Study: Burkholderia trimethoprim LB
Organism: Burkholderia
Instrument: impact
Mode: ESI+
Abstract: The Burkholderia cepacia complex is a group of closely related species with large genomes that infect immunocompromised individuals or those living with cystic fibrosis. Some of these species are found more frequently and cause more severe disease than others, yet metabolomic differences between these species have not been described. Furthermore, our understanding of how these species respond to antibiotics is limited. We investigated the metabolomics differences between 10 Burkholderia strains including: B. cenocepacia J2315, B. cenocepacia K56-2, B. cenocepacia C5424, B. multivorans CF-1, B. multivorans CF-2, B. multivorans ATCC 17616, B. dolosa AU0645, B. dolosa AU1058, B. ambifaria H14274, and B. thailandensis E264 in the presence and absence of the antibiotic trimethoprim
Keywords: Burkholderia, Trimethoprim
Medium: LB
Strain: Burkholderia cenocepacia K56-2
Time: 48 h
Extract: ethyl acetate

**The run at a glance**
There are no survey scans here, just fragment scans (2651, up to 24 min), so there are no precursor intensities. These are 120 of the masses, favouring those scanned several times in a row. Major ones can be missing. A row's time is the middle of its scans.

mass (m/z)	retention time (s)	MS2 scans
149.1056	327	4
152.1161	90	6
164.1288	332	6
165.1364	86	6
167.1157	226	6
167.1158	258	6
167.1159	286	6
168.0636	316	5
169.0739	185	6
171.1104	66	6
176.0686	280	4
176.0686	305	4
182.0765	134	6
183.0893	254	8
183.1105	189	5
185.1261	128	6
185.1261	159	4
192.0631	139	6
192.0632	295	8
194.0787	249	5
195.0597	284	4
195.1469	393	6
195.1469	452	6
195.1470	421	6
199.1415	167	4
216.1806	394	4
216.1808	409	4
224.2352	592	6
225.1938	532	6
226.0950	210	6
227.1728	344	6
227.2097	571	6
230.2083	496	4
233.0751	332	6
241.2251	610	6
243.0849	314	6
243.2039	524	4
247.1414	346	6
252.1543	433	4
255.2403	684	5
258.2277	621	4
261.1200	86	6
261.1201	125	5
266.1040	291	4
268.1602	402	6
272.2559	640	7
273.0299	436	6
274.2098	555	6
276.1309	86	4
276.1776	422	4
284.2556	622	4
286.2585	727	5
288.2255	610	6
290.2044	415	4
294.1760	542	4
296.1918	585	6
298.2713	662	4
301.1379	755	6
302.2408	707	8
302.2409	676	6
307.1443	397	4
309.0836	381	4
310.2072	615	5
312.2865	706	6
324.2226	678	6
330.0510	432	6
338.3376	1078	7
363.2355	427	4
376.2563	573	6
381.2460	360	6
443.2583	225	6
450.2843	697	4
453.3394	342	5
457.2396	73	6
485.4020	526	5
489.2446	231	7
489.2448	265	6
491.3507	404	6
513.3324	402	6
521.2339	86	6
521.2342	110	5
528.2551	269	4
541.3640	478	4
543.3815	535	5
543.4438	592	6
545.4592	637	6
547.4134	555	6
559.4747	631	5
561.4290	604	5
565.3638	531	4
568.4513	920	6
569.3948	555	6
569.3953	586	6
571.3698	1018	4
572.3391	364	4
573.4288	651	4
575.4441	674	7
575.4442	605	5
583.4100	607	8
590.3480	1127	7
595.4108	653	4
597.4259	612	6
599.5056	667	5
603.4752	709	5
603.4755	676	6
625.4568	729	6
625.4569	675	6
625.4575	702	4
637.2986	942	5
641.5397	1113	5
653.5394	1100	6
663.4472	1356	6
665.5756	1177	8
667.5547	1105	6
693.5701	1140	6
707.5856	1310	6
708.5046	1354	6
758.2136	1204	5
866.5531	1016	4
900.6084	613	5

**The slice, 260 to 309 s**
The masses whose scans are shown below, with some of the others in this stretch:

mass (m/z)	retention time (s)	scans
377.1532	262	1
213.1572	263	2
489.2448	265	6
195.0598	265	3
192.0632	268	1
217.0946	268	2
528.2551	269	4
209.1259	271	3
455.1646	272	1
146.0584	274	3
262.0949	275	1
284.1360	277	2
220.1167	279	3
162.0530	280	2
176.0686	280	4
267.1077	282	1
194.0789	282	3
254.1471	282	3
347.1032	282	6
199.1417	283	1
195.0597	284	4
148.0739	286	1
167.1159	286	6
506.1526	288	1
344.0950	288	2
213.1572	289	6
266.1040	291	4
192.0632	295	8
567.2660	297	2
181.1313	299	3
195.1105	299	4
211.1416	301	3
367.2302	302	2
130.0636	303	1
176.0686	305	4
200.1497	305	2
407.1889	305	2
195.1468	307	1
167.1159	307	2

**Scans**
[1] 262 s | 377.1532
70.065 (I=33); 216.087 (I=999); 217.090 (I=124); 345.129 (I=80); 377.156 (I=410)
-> Likely formula C16H20N6O5 ([M+H]+, ion C16H21N6O5+).
Peak formulas, by exact mass: m/z 345.129 C15H17N6O4+ (CH4O lost) | m/z 377.156 precursor
Candidates for C16H20N6O5 [M+H]+, with the chance of each: 0.48 COC(=O)NC(CCc1c(C)nc2n(C)c3nc[nH]c3c(=O)n12)C(=O)OC | 0.52 not listed

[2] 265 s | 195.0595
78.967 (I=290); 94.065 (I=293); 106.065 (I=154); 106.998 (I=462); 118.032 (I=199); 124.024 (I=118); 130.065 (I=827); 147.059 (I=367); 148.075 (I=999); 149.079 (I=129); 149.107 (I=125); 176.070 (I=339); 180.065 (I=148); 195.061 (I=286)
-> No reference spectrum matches. Formula: undetermined. By mass alone: 106.065 C7H8N+, 94.065 C6H8N+.

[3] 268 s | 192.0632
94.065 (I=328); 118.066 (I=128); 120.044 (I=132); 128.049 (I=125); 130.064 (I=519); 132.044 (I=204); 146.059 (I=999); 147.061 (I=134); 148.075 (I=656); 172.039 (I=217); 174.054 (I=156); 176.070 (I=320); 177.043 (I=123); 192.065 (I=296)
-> Likely formula C10H9NO3 ([M+H]+, ion C10H10NO3+).
Peak formulas, by exact mass: m/z 94.065 C6H8N+ (C4H2O3 lost) | m/z 118.066 C8H8N+ (C2H2O3 lost) | m/z 120.044 C7H6NO+ (C3H4O2 lost) | m/z 128.049 C9H6N+ (CH2O2 + H2O lost) | m/z 130.064 C9H8N+ (CH2O3 lost) | m/z 132.044 C8H6NO+ (C2H4O2 lost) | m/z 146.059 C9H8NO+ (CH2O2 lost) | m/z 148.075 C9H10NO+ (CO2 lost) | m/z 174.054 C10H8NO2+ (H2O lost) | m/z 192.065 precursor

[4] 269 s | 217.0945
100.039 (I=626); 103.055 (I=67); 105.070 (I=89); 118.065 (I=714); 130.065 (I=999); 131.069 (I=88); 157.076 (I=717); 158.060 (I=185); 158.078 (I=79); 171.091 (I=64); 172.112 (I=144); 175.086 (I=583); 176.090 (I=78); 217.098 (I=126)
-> Likely formula C12H12N2O2 ([M+H]+, ion C12H13N2O2+).
Peak formulas, by exact mass: m/z 100.039 C4H6NO2+ | m/z 103.055 C8H7+ | m/z 105.070 C8H9+ | m/z 118.065 C8H8N+ (C4H5NO2 lost) | m/z 130.065 C9H8N+ (C3H5NO2 lost) | m/z 157.076 C10H9N2+ (C2H4O2 lost) | m/z 158.060 C10H8NO+ (C2H5NO lost) | m/z 171.091 C11H11N2+ (CH2O2 lost) | m/z 175.086 C10H11N2O+ (C2H2O lost) | m/z 217.098 precursor
Candidates for C12H12N2O2 [M+H]+, with the chance of each: 0.15 N-Acetyl-beta-oxotryptamine, CC(=O)NCC(=O)c1c[nH]c2ccccc12 | 0.85 not listed

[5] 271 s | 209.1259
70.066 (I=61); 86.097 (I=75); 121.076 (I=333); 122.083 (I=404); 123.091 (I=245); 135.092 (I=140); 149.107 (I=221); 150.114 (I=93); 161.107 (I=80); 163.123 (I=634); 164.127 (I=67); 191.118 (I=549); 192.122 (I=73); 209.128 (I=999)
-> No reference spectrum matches. Formula: undetermined. By mass alone: 86.097 C5H12N+, 70.066 C4H8N+.

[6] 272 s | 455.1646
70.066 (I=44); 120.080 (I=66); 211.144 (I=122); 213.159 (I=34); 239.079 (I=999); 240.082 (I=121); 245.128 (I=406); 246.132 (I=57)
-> Appears at about the same time as scan 4, and the two masses fit one molecule, C12H12N2O2, as [M+H]+ there and [2M+Na]+ here. So this ion is probably C24H24N4NaO4+.
Peak formulas, by exact mass: m/z 70.066 C4H8N+ | m/z 120.080 C8H10N+

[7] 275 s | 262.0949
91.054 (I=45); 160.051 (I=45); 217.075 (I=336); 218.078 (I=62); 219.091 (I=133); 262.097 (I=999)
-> [M+H]+ of C16H11N3O; best candidate, uncertain: 10H-indolo[3,2-b]quinoline-11-carboxamide, NC(=O)c1c2ccccc2nc2c1[nH]c1ccccc12.
Peak formulas, by exact mass: m/z 91.054 C7H7+ | m/z 160.051 C8H6N3O+ | m/z 217.075 C15H9N2+ (CH3NO lost) | m/z 219.091 C15H11N2+ (HNCO lost) | m/z 262.097 precursor
Candidates for C16H11N3O [M+H]+, with the chance of each: 0.63 10H-indolo[3,2-b]quinoline-11-carboxamide, NC(=O)c1c2ccccc2nc2c1[nH]c1ccccc12 | 0.37 not listed

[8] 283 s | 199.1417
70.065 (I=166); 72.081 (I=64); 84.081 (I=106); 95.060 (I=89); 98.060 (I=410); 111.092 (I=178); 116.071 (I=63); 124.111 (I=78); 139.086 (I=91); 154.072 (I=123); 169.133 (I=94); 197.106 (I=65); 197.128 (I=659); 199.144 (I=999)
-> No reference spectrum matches. Formula: undetermined. By mass alone: 72.081 C4H10N+.

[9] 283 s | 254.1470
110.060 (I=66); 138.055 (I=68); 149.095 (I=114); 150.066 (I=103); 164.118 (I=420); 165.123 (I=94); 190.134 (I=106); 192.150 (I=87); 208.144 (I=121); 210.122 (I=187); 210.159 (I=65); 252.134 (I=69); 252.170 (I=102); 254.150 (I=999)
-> Likely formula C12H19N3O3 ([M+H]+, ion C12H20N3O3+). Class: Carboxylic acids and derivatives.
Peak formulas, by exact mass: m/z 110.060 C6H8NO+ | m/z 138.055 C7H8NO2+ | m/z 149.095 C10H13O+ | m/z 150.066 C7H8N3O+ | m/z 164.118 C9H14N3+ (C3H6O3 lost) | m/z 190.134 C11H16N3+ (CH2O2 + H2O lost) | m/z 192.150 C11H18N3+ (CH2O3 lost) | m/z 208.144 C11H18N3O+ (CH2O2 lost) | m/z 210.122 C10H16N3O2+ (C2H4O lost) | m/z 210.159 C11H20N3O+ (CO2 lost) | m/z 254.150 precursor

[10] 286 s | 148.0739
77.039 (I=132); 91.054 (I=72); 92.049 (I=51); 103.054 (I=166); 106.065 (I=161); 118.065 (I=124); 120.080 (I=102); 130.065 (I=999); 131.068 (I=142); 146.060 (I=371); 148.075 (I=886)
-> Composition C9H10NO+; not identified further.
Peak formulas, by exact mass: m/z 77.039 C6H5+ (C3H5NO lost) | m/z 91.054 C7H7+ (C2H3NO lost) | m/z 92.049 C6H6N+ (C3H4O lost) | m/z 103.054 C8H7+ (CH3NO lost) | m/z 106.065 C7H8N+ (C2H2O lost) | m/z 118.065 C8H8N+ (CH2O lost) | m/z 120.080 C8H10N+ (CO lost) | m/z 130.065 C9H8N+ (H2O lost) | m/z 148.075 precursor

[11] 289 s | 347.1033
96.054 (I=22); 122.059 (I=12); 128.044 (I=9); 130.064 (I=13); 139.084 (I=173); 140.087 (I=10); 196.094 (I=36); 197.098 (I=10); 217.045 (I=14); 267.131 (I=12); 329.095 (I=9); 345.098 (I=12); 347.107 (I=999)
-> Ion formula probably C15H20N2NaO4S+. This ion alone may not settle the call.
Peak formulas, by exact mass: m/z 130.064 C9H8N+ | m/z 139.084 C5H12N2NaO+ | m/z 196.094 C8H15NNaO3+ | m/z 217.045 C11H9N2OS+ | m/z 329.095 C15H18N2NaO3S+ (H2O lost) | m/z 347.107 precursor

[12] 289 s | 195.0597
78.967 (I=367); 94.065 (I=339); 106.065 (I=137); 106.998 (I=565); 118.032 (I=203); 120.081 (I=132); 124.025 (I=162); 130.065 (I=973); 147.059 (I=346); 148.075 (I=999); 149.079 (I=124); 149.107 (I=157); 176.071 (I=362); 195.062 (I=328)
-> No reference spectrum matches. Formula: undetermined. By mass alone: 130.065 C9H8N+, 120.081 C8H10N+, 106.065 C7H8N+, 94.065 C6H8N+. Possible markers: 130.065 (indole methylene).

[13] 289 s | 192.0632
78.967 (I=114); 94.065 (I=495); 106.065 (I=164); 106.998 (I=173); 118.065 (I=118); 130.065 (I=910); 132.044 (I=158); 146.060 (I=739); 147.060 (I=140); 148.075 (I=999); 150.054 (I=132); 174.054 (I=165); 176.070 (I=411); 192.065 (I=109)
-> Likely formula C10H9NO3 ([M+H]+, ion C10H10NO3+).
Peak formulas, by exact mass: m/z 94.065 C6H8N+ (C4H2O3 lost) | m/z 106.065 C7H8N+ (C3H2O3 lost) | m/z 118.065 C8H8N+ (C2H2O3 lost) | m/z 130.065 C9H8N+ (CH2O3 lost) | m/z 132.044 C8H6NO+ (C2H4O2 lost) | m/z 146.060 C9H8NO+ (CH2O2 lost) | m/z 148.075 C9H10NO+ (CO2 lost) | m/z 150.054 C8H8NO2+ (C2H2O lost) | m/z 174.054 C10H8NO2+ (H2O lost) | m/z 192.065 precursor

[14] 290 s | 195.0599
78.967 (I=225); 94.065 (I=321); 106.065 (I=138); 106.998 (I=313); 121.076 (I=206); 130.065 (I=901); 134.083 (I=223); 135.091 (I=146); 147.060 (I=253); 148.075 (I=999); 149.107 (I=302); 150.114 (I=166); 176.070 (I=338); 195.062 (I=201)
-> Composition C6H15N2OS2+; not identified further. This scan alone may not settle the call. Some main peaks are unassigned, so the spectrum may be mixed.

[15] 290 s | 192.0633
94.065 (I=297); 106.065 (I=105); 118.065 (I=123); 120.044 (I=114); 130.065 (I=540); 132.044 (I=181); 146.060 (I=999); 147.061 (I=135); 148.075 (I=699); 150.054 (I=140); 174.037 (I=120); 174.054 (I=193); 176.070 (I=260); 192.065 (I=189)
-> Likely formula C10H9NO3 ([M+H]+, ion C10H10NO3+).
Peak formulas, by exact mass: m/z 94.065 C6H8N+ (C4H2O3 lost) | m/z 106.065 C7H8N+ (C3H2O3 lost) | m/z 118.065 C8H8N+ (C2H2O3 lost) | m/z 120.044 C7H6NO+ (C3H4O2 lost) | m/z 130.065 C9H8N+ (CH2O3 lost) | m/z 132.044 C8H6NO+ (C2H4O2 lost) | m/z 146.060 C9H8NO+ (CH2O2 lost) | m/z 148.075 C9H10NO+ (CO2 lost) | m/z 150.054 C8H8NO2+ (C2H2O lost) | m/z 174.054 C10H8NO2+ (H2O lost) | m/z 192.065 precursor

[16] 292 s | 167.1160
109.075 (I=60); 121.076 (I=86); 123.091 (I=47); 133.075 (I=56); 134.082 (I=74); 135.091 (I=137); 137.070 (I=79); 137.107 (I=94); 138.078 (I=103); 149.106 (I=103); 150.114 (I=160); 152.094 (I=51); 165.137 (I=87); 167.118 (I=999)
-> Likely formula C9H14N2O ([M+H]+, ion C9H15N2O+).
Peak formulas, by exact mass: m/z 109.075 C6H9N2+ (C3H6O lost) | m/z 121.076 C7H9N2+ (C2H6O lost) | m/z 123.091 C7H11N2+ (C2H4O lost) | m/z 133.075 C8H9N2+ | m/z 135.091 C8H11N2+ (CH4O lost) | m/z 137.070 C7H9N2O+ (C2H6 lost) | m/z 137.107 C8H13N2+ (CH2O lost) | m/z 149.106 C9H13N2+ (H2O lost) | m/z 167.118 precursor

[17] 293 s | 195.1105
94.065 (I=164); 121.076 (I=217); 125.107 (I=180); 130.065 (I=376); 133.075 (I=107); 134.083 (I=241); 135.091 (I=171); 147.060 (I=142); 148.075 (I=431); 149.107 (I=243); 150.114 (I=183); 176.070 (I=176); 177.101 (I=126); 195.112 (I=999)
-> Likely formula C10H14N2O2 ([M+H]+, ion C10H15N2O2+).
Peak formulas, by exact mass: m/z 94.065 C6H8N+ | m/z 121.076 C7H9N2+ (C3H6O2 lost) | m/z 125.107 C7H13N2+ (C3H2O2 lost) | m/z 130.065 C9H8N+ | m/z 133.075 C8H9N2+ (C2H6O2 lost) | m/z 135.091 C8H11N2+ (C2H4O2 lost) | m/z 148.075 C9H10NO+ (CH5NO lost) | m/z 149.107 C9H13N2+ (CH2O2 lost) | m/z 177.101 C10H13N2O+ (H2O lost) | m/z 195.112 precursor

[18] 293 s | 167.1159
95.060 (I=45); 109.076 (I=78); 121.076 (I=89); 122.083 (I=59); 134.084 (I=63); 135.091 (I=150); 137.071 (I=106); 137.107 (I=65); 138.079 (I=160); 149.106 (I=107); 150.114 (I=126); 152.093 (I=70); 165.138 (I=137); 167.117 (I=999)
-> Likely formula C9H14N2O ([M+H]+, ion C9H15N2O+).
Peak formulas, by exact mass: m/z 95.060 C5H7N2+ (C4H8O lost) | m/z 109.076 C6H9N2+ (C3H6O lost) | m/z 121.076 C7H9N2+ (C2H6O lost) | m/z 135.091 C8H11N2+ (CH4O lost) | m/z 137.071 C7H9N2O+ (C2H6 lost) | m/z 137.107 C8H13N2+ (CH2O lost) | m/z 149.106 C9H13N2+ (H2O lost) | m/z 167.117 precursor

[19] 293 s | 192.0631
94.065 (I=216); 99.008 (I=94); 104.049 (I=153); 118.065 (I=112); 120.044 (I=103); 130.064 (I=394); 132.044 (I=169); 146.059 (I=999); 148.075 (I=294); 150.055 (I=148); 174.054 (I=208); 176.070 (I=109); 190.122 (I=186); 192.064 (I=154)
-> Likely formula C10H9NO3 ([M+H]+, ion C10H10NO3+).
Peak formulas, by exact mass: m/z 94.065 C6H8N+ (C4H2O3 lost) | m/z 99.008 C4H3O3+ (C6H7N lost) | m/z 104.049 C7H6N+ (C3H4O3 lost) | m/z 118.065 C8H8N+ (C2H2O3 lost) | m/z 120.044 C7H6NO+ (C3H4O2 lost) | m/z 130.064 C9H8N+ (CH2O3 lost) | m/z 132.044 C8H6NO+ (C2H4O2 lost) | m/z 146.059 C9H8NO+ (CH2O2 lost) | m/z 148.075 C9H10NO+ (CO2 lost) | m/z 150.055 C8H8NO2+ (C2H2O lost) | m/z 174.054 C10H8NO2+ (H2O lost) | m/z 192.064 precursor

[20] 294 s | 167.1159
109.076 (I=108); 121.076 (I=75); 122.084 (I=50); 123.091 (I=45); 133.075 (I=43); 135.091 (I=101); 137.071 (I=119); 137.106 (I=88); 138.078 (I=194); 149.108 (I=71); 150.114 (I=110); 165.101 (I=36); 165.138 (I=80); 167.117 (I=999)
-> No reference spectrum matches. Formula: undetermined. Losses from the precursor: CH2O to 137.106.

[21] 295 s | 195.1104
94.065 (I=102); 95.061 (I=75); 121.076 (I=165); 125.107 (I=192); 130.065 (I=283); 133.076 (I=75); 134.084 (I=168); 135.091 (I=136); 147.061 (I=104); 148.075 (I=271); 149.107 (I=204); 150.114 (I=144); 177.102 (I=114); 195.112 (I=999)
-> Likely formula C10H14N2O2 ([M+H]+, ion C10H15N2O2+).
Peak formulas, by exact mass: m/z 94.065 C6H8N+ | m/z 95.061 C5H7N2+ | m/z 121.076 C7H9N2+ (C3H6O2 lost) | m/z 125.107 C7H13N2+ (C3H2O2 lost) | m/z 130.065 C9H8N+ | m/z 133.076 C8H9N2+ (C2H6O2 lost) | m/z 135.091 C8H11N2+ (C2H4O2 lost) | m/z 148.075 C9H10NO+ (CH5NO lost) | m/z 149.107 C9H13N2+ (CH2O2 lost) | m/z 177.102 C10H13N2O+ (H2O lost) | m/z 195.112 precursor

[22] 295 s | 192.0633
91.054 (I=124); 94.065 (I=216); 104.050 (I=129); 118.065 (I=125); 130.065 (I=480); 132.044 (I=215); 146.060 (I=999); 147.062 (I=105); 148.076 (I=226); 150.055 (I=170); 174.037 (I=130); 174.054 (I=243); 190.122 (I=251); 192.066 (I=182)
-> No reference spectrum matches. Formula: undetermined. By mass alone: 94.065 C6H8N+, 91.054 C7H7+.

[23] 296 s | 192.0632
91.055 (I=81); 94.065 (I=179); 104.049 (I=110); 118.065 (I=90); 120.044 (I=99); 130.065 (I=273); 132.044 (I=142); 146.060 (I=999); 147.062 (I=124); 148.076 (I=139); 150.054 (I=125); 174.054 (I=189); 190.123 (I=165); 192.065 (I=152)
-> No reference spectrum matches. Formula: undetermined. By mass alone: 94.065 C6H8N+, 91.055 C7H7+.

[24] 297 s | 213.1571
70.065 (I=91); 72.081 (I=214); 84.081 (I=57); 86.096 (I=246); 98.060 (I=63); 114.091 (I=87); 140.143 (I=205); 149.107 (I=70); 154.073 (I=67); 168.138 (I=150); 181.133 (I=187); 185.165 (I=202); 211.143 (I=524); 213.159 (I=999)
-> Composition C11H21N2O2+; not identified further. Class: Carboxylic acids and derivatives.
Peak formulas, by exact mass: m/z 70.065 C4H8N+ | m/z 72.081 C4H10N+ | m/z 84.081 C5H10N+ | m/z 86.096 C5H12N+ | m/z 98.060 C5H8NO+ | m/z 114.091 C6H12NO+ (C5H9NO lost) | m/z 140.143 C9H18N+ (C2H3NO2 lost) | m/z 149.107 C9H13N2+ | m/z 168.138 C10H18NO+ (CH3NO lost) | m/z 181.133 C10H17N2O+ (CH4O lost) | m/z 185.165 C10H21N2O+ (CO lost) | m/z 213.159 precursor

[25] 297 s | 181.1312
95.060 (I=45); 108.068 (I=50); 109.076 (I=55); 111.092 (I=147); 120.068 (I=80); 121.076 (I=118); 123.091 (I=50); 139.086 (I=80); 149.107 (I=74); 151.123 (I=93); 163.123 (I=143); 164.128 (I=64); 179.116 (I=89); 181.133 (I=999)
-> Likely formula C10H16N2O ([M+H]+, ion C10H17N2O+).
Peak formulas, by exact mass: m/z 95.060 C5H7N2+ (C5H10O lost) | m/z 109.076 C6H9N2+ (C4H8O lost) | m/z 111.092 C6H11N2+ (C4H6O lost) | m/z 121.076 C7H9N2+ (C3H8O lost) | m/z 123.091 C7H11N2+ (C3H6O lost) | m/z 139.086 C7H11N2O+ (C3H6 lost) | m/z 149.107 C9H13N2+ (CH4O lost) | m/z 151.123 C9H15N2+ (CH2O lost) | m/z 163.123 C10H15N2+ (H2O lost) | m/z 181.133 precursor

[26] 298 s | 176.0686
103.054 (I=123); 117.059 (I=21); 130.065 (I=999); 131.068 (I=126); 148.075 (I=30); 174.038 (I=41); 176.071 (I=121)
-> Likely Indole-3-acetic acid, O=C(O)Cc1c[nH]c2ccccc12 (C10H9NO2, [M+H]+). Class: Indoles and derivatives.
Peak formulas, by exact mass: m/z 103.054 C8H7+ (C2H3NO2 lost) | m/z 130.065 C9H8N+ indolylmethyl (quinolinium) | m/z 176.071 precursor
Candidates for C10H9NO2 [M+H]+, with the chance of each: 0.71 Indole-3-acetic acid, O=C(O)Cc1c[nH]c2ccccc12 | 0.29 not listed

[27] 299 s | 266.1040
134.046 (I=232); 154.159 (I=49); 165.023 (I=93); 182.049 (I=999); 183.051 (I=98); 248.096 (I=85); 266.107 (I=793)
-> Likely CSc1nc(NCC=C(C)CO)c2[nH]cnc2n1 (C11H15N5OS, [M+H]+). Class: Imidazopyrimidines.
Peak formulas, by exact mass: m/z 134.046 C5H4N5+ | m/z 165.023 C6H5N4S+ | m/z 182.049 C6H8N5S+ (C5H8O lost) | m/z 248.096 C11H14N5S+ (H2O lost) | m/z 266.107 precursor
Candidates for C11H15N5OS [M+H]+, with the chance of each: 0.73 CSc1nc(NCC=C(C)CO)c2[nH]cnc2n1 | 0.27 not listed

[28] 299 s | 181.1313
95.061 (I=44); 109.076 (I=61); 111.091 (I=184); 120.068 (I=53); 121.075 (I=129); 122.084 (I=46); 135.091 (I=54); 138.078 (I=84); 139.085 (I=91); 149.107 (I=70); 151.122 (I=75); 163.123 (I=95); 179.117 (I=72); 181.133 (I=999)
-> Likely formula C10H16N2O ([M+H]+, ion C10H17N2O+).
Peak formulas, by exact mass: m/z 95.061 C5H7N2+ (C5H10O lost) | m/z 109.076 C6H9N2+ (C4H8O lost) | m/z 111.091 C6H11N2+ (C4H6O lost) | m/z 121.075 C7H9N2+ (C3H8O lost) | m/z 135.091 C8H11N2+ (C2H6O lost) | m/z 139.085 C7H11N2O+ (C3H6 lost) | m/z 149.107 C9H13N2+ (CH4O lost) | m/z 151.122 C9H15N2+ (CH2O lost) | m/z 163.123 C10H15N2+ (H2O lost) | m/z 181.133 precursor

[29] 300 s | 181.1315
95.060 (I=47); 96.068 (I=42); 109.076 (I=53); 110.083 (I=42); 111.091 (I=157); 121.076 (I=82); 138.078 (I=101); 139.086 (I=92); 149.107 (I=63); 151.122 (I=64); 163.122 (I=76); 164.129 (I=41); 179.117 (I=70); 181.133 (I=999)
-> Likely formula C10H16N2O ([M+H]+, ion C10H17N2O+).
Peak formulas, by exact mass: m/z 95.060 C5H7N2+ (C5H10O lost) | m/z 109.076 C6H9N2+ (C4H8O lost) | m/z 111.091 C6H11N2+ (C4H6O lost) | m/z 121.076 C7H9N2+ (C3H8O lost) | m/z 139.086 C7H11N2O+ (C3H6 lost) | m/z 149.107 C9H13N2+ (CH4O lost) | m/z 151.122 C9H15N2+ (CH2O lost) | m/z 163.122 C10H15N2+ (H2O lost) | m/z 181.133 precursor

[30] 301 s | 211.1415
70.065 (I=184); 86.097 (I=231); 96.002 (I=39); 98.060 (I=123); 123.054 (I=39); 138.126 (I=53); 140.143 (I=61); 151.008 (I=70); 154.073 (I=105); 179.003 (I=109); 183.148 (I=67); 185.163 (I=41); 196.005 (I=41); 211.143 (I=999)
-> Tentatively Cyclo(proline-leucine), CC(C)CC1NC(=O)C2CCCN2C1=O or a related isomer (C11H18N2O2, [M+H]+). Class: Carboxylic acids and derivatives.
Peak formulas, by exact mass: m/z 70.065 C4H8N+ | m/z 86.097 C5H12N+ | m/z 98.060 C5H8NO+ | m/z 123.054 C6H7N2O+ (C5H12O lost) | m/z 138.126 C9H16N+ (C2H3NO2 lost) | m/z 140.143 C9H18N+ (C2HNO2 lost) | m/z 183.148 C10H19N2O+ (CO lost) | m/z 211.143 precursor
Candidates for C11H18N2O2 [M+H]+, with the chance of each: 0.24 Cyclo(proline-leucine), CC(C)CC1NC(=O)C2CCCN2C1=O | 0.76 not listed

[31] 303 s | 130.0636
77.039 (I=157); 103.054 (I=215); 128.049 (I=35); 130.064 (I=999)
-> Composition C9H8N+; not identified further.
Peak formulas, by exact mass: m/z 77.039 C6H5+ (C3H3N lost) | m/z 103.054 C8H7+ (HCN lost) | m/z 130.064 precursor

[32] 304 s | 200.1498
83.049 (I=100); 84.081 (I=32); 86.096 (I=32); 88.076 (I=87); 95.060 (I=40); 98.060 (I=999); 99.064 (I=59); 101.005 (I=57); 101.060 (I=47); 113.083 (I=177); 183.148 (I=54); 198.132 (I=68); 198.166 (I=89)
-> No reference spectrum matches. Formula: undetermined.

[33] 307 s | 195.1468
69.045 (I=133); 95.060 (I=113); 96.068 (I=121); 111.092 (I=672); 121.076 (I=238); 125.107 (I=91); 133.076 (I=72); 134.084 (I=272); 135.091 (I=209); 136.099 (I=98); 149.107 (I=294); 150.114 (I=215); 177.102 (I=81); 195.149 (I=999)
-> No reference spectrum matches. Formula: undetermined. By mass alone: 125.107 C7H13N2+.

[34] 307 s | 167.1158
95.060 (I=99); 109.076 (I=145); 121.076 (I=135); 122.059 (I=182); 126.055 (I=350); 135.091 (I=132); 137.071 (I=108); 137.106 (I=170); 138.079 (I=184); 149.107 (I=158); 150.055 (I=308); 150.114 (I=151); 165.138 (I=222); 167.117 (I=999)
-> Likely formula C9H14N2O ([M+H]+, ion C9H15N2O+).
Peak formulas, by exact mass: m/z 95.060 C5H7N2+ (C4H8O lost) | m/z 109.076 C6H9N2+ (C3H6O lost) | m/z 121.076 C7H9N2+ (C2H6O lost) | m/z 122.059 C7H8NO+ (C2H7N lost) | m/z 135.091 C8H11N2+ (CH4O lost) | m/z 137.071 C7H9N2O+ (C2H6 lost) | m/z 137.106 C8H13N2+ (CH2O lost) | m/z 149.107 C9H13N2+ (H2O lost) | m/z 167.117 precursor

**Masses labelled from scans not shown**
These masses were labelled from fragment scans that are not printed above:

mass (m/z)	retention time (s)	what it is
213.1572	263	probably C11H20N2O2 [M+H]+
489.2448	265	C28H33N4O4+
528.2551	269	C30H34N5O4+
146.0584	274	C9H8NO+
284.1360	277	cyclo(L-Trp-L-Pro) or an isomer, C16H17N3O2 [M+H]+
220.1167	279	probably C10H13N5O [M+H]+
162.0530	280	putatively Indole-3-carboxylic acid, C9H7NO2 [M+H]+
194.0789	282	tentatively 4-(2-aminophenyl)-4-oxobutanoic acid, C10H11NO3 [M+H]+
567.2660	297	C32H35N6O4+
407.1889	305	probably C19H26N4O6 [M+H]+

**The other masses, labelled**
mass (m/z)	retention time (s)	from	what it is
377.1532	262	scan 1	probably C16H20N6O5 [M+H]+
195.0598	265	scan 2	unknown
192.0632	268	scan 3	probably C10H9NO3 [M+H]+
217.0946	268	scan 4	probably C12H12N2O2 [M+H]+
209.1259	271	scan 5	unknown
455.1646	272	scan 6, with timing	probably [2M+Na]+ of the molecule that gives 217.0946 (C12H12N2O2)
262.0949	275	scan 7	tentatively 10H-indolo[3,2-b]quinoline-11-carboxamide, C16H11N3O [M+H]+
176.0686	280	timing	probably [M+H-H2O]+ of the molecule that gives 194.0789 (tentatively 4-(2-aminophenyl)-4-oxobutanoic acid)
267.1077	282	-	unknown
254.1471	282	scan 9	probably C12H19N3O3 [M+H]+
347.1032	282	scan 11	tentatively C15H20N2NaO4S+
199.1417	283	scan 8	unknown
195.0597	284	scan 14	probably C6H15N2OS2+ (the spectrum may be mixed)
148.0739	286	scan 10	C9H10NO+
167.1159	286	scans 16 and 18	probably C9H14N2O [M+H]+
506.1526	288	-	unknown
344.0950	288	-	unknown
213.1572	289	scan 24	C11H21N2O2+
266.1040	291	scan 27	likely CSc1nc(NCC=C(C)CO)c2[nH]cnc2n1, C11H15N5OS [M+H]+
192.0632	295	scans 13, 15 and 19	probably C10H9NO3 [M+H]+
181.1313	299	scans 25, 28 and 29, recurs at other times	probably C10H16N2O [M+H]+ (perhaps background, or a peak's tail)
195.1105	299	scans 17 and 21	probably C10H14N2O2 [M+H]+
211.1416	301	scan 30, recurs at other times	tentatively Cyclo(proline-leucine) or an isomer, C11H18N2O2 [M+H]+ (perhaps background, or a peak's tail)
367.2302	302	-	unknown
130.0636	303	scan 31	C9H8N+
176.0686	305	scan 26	likely Indole-3-acetic acid, C10H9NO2 [M+H]+
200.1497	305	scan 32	unknown
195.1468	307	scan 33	unknown
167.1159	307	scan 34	probably C9H14N2O [M+H]+

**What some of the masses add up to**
- At 268 s, 2 masses probably come from one molecule, C12H12N2O2: 217.0946 [M+H]+ and 455.1646 [2M+Na]+.
- At 282 s, 2 masses probably come from one molecule, tentatively 4-(2-aminophenyl)-4-oxobutanoic acid (C10H11NO3): 194.0789 [M+H]+ and 176.0686 [M+H-H2O]+.